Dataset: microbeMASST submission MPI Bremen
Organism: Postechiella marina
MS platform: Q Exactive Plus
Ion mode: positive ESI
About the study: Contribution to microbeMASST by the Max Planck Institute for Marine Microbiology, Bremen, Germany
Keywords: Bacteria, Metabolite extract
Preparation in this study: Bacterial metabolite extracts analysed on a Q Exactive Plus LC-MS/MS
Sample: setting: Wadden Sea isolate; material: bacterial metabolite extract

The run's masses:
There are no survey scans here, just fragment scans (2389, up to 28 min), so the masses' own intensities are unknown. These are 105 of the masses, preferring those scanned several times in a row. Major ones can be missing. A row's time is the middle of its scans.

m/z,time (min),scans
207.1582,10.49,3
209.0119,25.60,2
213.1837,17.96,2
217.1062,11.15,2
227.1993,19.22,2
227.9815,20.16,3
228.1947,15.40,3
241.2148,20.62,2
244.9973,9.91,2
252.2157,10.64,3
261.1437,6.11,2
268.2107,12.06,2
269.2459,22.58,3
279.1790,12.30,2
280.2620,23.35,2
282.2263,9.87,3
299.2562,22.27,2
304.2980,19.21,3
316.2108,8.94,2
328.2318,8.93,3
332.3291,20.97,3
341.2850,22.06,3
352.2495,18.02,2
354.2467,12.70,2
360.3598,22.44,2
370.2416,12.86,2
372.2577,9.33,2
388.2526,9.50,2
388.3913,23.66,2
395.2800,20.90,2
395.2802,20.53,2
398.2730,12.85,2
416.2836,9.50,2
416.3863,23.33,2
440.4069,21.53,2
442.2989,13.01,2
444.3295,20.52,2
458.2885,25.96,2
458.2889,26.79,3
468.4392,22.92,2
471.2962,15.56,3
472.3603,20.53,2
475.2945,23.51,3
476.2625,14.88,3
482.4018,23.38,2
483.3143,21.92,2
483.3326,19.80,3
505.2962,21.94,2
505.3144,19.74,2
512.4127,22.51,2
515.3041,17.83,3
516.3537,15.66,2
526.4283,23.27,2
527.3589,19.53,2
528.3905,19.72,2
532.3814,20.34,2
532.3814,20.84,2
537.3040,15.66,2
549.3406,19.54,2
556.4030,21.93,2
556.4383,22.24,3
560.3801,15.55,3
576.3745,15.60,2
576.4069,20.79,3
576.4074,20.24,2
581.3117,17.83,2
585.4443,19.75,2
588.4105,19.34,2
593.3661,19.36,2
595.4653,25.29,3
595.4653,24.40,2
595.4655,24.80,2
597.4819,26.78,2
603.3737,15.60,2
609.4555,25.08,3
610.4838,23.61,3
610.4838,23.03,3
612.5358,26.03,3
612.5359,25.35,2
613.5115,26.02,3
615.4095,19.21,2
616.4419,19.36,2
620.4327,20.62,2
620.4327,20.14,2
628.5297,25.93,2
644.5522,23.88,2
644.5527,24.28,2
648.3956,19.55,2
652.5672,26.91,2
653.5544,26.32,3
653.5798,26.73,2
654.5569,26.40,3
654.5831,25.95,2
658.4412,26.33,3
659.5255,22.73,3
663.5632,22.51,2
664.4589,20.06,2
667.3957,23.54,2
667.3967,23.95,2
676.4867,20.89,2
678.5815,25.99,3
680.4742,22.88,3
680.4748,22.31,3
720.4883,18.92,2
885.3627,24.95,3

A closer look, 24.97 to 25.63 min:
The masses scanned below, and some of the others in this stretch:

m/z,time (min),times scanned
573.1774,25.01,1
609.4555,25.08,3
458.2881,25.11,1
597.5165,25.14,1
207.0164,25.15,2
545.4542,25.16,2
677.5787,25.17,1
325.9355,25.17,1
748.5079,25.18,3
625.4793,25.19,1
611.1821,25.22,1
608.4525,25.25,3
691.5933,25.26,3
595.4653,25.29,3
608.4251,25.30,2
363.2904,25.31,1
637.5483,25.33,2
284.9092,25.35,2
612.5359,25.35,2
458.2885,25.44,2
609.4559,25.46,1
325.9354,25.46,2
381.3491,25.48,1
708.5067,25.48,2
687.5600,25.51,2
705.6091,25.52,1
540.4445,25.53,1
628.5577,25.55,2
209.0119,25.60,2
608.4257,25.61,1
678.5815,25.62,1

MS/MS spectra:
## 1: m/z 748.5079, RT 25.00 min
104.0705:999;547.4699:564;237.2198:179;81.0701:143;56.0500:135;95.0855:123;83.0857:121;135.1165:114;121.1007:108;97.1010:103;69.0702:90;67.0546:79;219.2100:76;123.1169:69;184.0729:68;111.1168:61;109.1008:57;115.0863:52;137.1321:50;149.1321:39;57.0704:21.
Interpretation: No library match. Tentative formulas, best first: C39H75NO10P+ 0.37. By mass alone: 104.0705 C4H10NO2+, 95.0855 C7H11+, 83.0857 C6H11+, 81.0701 C6H9+, 56.0500 C3H6N+.

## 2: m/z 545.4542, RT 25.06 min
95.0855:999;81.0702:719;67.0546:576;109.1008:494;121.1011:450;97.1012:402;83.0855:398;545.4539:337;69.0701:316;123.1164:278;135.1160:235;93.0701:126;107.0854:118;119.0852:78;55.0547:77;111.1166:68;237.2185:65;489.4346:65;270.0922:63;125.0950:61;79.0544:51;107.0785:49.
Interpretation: Assigned ions: 109.1008 C8H13+, 95.0855 C7H11+, 81.0702 C6H9+, 67.0546 C5H7+. Ion formula probably C35H61O4+. (p = 0.70)

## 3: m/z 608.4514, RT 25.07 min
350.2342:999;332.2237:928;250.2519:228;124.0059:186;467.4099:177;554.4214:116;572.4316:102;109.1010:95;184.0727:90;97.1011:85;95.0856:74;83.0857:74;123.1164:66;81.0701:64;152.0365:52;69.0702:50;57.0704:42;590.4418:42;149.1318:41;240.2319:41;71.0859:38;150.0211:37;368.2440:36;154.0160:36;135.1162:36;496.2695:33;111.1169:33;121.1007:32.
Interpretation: Assigned ions: 350.2342 C17H36NO4S+, 332.2237 C17H34NO3S+, 250.2519 C17H32N+. [M+H]+ of C32H65NO7S; a weak lead is RIF-1, CC(C)CCCCCCCCCCC(O)C(=O)NC(CS(=O)(=O)O)C(O)CC(O)CCCCCCCCCC(C)C or something close to it. (p = 0.50).
Chance of each structure for C32H65NO7S [M+H]+: RIF-1, CC(C)CCCCCCCCCCC(O)C(=O)NC(CS(=O)(=O)O)C(O)CC(O)CCCCCCCCCC(C)C, p=0.21 | not listed, p=0.79

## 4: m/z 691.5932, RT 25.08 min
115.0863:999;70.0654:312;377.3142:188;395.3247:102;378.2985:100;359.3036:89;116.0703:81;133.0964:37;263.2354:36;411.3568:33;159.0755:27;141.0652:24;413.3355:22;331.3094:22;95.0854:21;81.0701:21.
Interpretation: Fragment formulas: 395.3247 C23H43N2O3+, 377.3142 C23H41N2O2+, 115.0863 C5H11N2O+, 70.0654 C4H8N+. [M+H]+ of C42H78N2O5; a weak lead is CCCCCC=CCC=CCCCCCCCCCC(=O)OC(CCCCCCCC)CCCCCCCC(=O)NC(CCCN)C(=O)O or something close to it. (p = 0.53)

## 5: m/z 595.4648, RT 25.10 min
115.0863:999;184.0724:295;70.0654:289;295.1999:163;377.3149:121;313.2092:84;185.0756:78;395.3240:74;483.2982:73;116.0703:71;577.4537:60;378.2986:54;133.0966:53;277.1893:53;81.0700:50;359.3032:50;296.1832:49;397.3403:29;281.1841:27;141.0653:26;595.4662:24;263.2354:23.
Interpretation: Assigned product ions: 395.3240 C23H43N2O3+, 377.3149 C23H41N2O2+, 295.1999 C16H27N2O3+, 116.0703 C5H10NO2+, 115.0863 C5H11N2O+, 70.0654 C4H8N+. Likely formula C34H62N2O6 ([M+H]+, ion C34H63N2O6+). (p = 0.85)

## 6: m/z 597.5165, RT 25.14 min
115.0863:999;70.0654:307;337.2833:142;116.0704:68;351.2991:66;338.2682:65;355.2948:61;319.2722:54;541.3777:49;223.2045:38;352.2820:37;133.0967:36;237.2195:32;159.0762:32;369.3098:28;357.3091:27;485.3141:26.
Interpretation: Peaks explained: 337.2833 C20H37N2O2+, 115.0863 C5H11N2O+, 70.0654 C4H8N+. Likely formula C35H68N2O5 ([M+H]+, ion C35H69N2O5+). (p = 1.00).
Chance of each structure for C35H68N2O5 [M+H]+: CCCCCCCCCCCCC(CC(=O)NC(CCCN)C(=O)O)OC(=O)CCCCCCCCCCCC(C)C (in silico), p=0.10 | CC(C)CCCCCCCCCCCC(=O)OC(CCCCCCCCCC(C)C)CC(=O)NC(CCCN)C(=O)O (in silico), p=0.05 | CCCCCCCCCCCCCCC(=O)OC(CCCCCCC)CCCCCCC(=O)NC(CCCN)C(=O)O, p=0.03 | 5-amino-2-(9-undecanoyloxynonadecanoylamino)pentanoic acid, CCCCCCCCCCC(=O)OC(CCCCCCCCCC)CCCCCCCC(=O)NC(CCCN)C(=O)O, p=0.03 | not listed, p=0.79

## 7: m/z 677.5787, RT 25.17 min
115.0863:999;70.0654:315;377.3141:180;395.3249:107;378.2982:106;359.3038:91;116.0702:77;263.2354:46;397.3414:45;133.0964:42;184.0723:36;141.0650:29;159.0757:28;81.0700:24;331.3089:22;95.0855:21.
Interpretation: Fragments: 377.3141 C23H41N2O2+, 115.0863 C5H11N2O+, 70.0654 C4H8N+. Likely formula C41H76N2O5 ([M+H]+, ion C41H77N2O5+). (p = 0.90). Likely class: Carboxylic acids and derivatives.
Chance of each structure for C41H76N2O5 [M+H]+: CCCCCCCCC=CCCCCCCCC(=O)OC(C=CCCCCCCCC)CCCCCCC(=O)NC(CCCN)C(=O)O, p=0.06 | CCCCCCCCC=CCCCCCCCC(=O)OC(CCCCCC=CCCCCCCCC)CC(=O)NC(CCCN)C(=O)O (in silico), p=0.05 | not listed, p=0.89

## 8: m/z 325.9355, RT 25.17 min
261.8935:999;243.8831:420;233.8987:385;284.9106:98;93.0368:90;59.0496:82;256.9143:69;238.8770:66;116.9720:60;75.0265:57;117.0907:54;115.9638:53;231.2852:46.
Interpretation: Reads as inorganic or metal-containing ion. (p = 0.80)

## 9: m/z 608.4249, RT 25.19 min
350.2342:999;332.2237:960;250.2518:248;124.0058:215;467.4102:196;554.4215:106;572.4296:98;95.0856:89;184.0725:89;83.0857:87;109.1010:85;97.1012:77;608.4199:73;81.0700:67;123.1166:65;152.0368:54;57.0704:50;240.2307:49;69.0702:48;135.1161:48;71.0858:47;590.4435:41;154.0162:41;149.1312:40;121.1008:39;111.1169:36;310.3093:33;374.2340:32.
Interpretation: Ion formula probably C31H63NO8P+. (p = 0.83) Likely class: Glycerophospholipids.

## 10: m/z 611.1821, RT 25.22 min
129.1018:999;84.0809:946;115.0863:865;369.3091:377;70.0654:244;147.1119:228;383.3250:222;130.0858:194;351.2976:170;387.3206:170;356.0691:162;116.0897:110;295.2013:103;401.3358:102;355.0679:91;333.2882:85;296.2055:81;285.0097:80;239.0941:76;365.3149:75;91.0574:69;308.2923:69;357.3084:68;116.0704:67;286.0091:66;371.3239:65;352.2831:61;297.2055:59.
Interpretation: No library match. No formula scored well. By mass alone: 147.1119 C6H15N2O2+, 116.0704 C5H10NO2+, 115.0863 C5H11N2O+, 84.0809 C5H10N+, 70.0654 C4H8N+. Often a marker: 84.0809 (lysine or pipecolate immonium), 70.0654 (proline immonium); isomers are possible.

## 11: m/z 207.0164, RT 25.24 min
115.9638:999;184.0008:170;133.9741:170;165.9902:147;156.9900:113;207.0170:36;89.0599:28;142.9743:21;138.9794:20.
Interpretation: Reads as inorganic or metal-containing ion. (p = 0.80)

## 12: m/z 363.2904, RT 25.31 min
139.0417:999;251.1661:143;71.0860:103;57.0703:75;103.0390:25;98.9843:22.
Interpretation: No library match. Tentative formulas, best first: C20H43O3S+ 0.21. By mass alone: 71.0860 C5H11+, 57.0703 C4H9+.

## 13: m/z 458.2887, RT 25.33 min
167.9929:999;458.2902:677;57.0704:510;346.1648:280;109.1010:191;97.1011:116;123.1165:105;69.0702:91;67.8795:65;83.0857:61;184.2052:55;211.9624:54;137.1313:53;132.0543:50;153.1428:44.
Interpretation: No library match. Tentative formulas, best first: C27H40NO5+ 0.61. If C27H40NO5+: fragments: 346.1648 C19H24NO5+, 123.1165 C9H15+, 109.1010 C8H13+, 97.1011 C7H13+, 69.0702 C5H9+, 57.0704 C4H9+.

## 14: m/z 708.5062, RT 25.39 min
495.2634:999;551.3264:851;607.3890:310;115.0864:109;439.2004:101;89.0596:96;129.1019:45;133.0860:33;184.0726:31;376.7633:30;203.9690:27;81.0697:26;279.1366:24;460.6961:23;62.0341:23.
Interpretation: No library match. No formula scored well. By mass alone: 115.0864 C5H11N2O+, 89.0596 C4H9O2+.

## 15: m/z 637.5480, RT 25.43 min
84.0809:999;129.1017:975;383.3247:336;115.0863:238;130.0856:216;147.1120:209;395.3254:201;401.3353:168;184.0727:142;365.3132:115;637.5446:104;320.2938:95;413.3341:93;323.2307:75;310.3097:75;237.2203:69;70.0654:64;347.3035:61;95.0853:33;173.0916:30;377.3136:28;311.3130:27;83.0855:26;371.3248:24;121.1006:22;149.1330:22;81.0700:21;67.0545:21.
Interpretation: Fragment formulas: 383.3247 C22H43N2O3+, 129.1017 C6H13N2O+, 115.0863 C5H11N2O+, 84.0809 C5H10N+. [M+H]+ of C38H72N2O5; a weak lead is CCCCCCCCCC=CCCCCCCCCCC(=O)OC(CCCCC)CCCCCC(=O)NC(CCCN)C(=O)O or something close to it. (p = 0.52) Likely class: Carboxylic acids and derivatives.

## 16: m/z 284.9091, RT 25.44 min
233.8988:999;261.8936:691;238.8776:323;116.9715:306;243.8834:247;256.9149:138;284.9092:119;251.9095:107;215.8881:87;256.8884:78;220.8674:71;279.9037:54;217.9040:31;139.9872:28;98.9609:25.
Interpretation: Reads as inorganic or metal-containing ion. (p = 0.80)

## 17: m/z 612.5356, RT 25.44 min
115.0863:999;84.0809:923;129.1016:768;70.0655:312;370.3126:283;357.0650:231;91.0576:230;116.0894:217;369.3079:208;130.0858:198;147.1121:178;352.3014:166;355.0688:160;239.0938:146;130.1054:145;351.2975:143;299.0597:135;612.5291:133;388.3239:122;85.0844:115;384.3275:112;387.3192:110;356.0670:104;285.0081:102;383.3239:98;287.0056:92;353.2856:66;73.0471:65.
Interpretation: [M+H]+ of C36H70N2O5; a weak lead is 5-amino-2-(9-undecanoyloxyicosanoylamino)pentanoic acid, CCCCCCCCCCCC(CCCCCCCC(=O)NC(CCCN)C(=O)O)OC(=O)CCCCCCCCCC or something close to it. (p = 0.51) Likely class: Carboxylic acids and derivatives. The selected precursor is its M+1 isotope peak.

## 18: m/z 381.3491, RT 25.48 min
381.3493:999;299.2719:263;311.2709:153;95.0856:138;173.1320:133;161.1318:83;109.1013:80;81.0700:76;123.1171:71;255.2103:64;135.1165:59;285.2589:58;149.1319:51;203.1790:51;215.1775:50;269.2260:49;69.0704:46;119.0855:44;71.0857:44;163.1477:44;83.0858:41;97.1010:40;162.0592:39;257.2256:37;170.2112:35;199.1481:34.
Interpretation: Ion formula probably C28H45+. Another ion of the same compound would help confirm this. (p = 0.89)

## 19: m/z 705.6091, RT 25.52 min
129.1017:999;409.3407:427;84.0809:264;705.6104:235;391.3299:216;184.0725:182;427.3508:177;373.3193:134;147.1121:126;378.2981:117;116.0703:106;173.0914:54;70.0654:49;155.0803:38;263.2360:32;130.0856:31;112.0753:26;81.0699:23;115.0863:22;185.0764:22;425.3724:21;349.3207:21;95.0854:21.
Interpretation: Assigned ions: 409.3407 C24H45N2O3+, 129.1017 C6H13N2O+. Likely formula C43H80N2O5 ([M+H]+, ion C43H81N2O5+). (p = 0.77)

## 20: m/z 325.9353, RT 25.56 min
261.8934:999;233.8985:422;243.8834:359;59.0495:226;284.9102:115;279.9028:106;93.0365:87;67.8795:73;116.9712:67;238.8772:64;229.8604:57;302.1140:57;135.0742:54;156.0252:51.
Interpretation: Reads as inorganic or metal-containing ion. (p = 0.80)

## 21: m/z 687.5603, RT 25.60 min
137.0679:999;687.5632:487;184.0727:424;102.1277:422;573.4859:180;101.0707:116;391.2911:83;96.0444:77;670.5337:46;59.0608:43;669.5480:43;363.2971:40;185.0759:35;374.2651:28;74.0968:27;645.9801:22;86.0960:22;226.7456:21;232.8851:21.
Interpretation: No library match. No formula scored well. By mass alone: 102.1277 C6H16N+, 101.0707 C4H9N2O+, 96.0444 C5H6NO+.

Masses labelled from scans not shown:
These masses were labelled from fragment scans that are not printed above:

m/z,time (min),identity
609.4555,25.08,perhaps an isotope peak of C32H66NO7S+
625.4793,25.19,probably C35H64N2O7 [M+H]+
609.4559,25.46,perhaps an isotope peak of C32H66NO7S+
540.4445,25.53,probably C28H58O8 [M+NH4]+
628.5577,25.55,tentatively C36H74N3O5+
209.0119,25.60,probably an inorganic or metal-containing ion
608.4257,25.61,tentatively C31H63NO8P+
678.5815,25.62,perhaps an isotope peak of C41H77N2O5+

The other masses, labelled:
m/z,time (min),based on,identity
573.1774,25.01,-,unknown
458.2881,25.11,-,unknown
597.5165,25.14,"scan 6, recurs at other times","probably C35H68N2O5 [M+H]+ (perhaps background, or a peak's tail)"
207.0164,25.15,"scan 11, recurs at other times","probably an inorganic or metal-containing ion (perhaps background, or a peak's tail)"
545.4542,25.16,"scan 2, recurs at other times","tentatively C35H61O4+ (perhaps background, or a peak's tail)"
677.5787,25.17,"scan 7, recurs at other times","probably C41H76N2O5 [M+H]+ (perhaps background, or a peak's tail)"
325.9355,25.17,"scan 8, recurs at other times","probably an inorganic or metal-containing ion (perhaps background, or a peak's tail)"
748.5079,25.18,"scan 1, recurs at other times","unknown (perhaps background, or a peak's tail)"
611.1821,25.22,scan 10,unknown
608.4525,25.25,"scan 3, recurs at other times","tentatively RIF-1 or an isomer, C32H65NO7S [M+H]+ (perhaps background, or a peak's tail)"
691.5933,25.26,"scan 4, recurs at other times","tentatively CCCCCC=CCC=CCCCCCCCCCC(=O)OC(CCCCCCCC)CCCCCCCC(=O)NC(CCCN)C(=O)O or an isomer, C42H78N2O5 [M+H]+ (perhaps background, or a peak's tail)"
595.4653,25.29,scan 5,probably C34H62N2O6 [M+H]+
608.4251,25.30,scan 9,tentatively C31H63NO8P+
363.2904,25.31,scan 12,unknown
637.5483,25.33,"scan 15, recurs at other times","tentatively CCCCCCCCCC=CCCCCCCCCCC(=O)OC(CCCCC)CCCCCC(=O)NC(CCCN)C(=O)O or an isomer, C38H72N2O5 [M+H]+ (perhaps background, or a peak's tail)"
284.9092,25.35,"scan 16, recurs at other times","probably an inorganic or metal-containing ion (perhaps background, or a peak's tail)"
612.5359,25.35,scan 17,perhaps an isotope peak of C36H71N2O5+
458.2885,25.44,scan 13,unknown
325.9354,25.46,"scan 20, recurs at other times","probably an inorganic or metal-containing ion (perhaps background, or a peak's tail)"
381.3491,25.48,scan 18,tentatively C28H45+
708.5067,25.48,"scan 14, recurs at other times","unknown (perhaps background, or a peak's tail)"
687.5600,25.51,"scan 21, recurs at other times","unknown (perhaps background, or a peak's tail)"
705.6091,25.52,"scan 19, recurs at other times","probably C43H80N2O5 [M+H]+ (perhaps background, or a peak's tail)"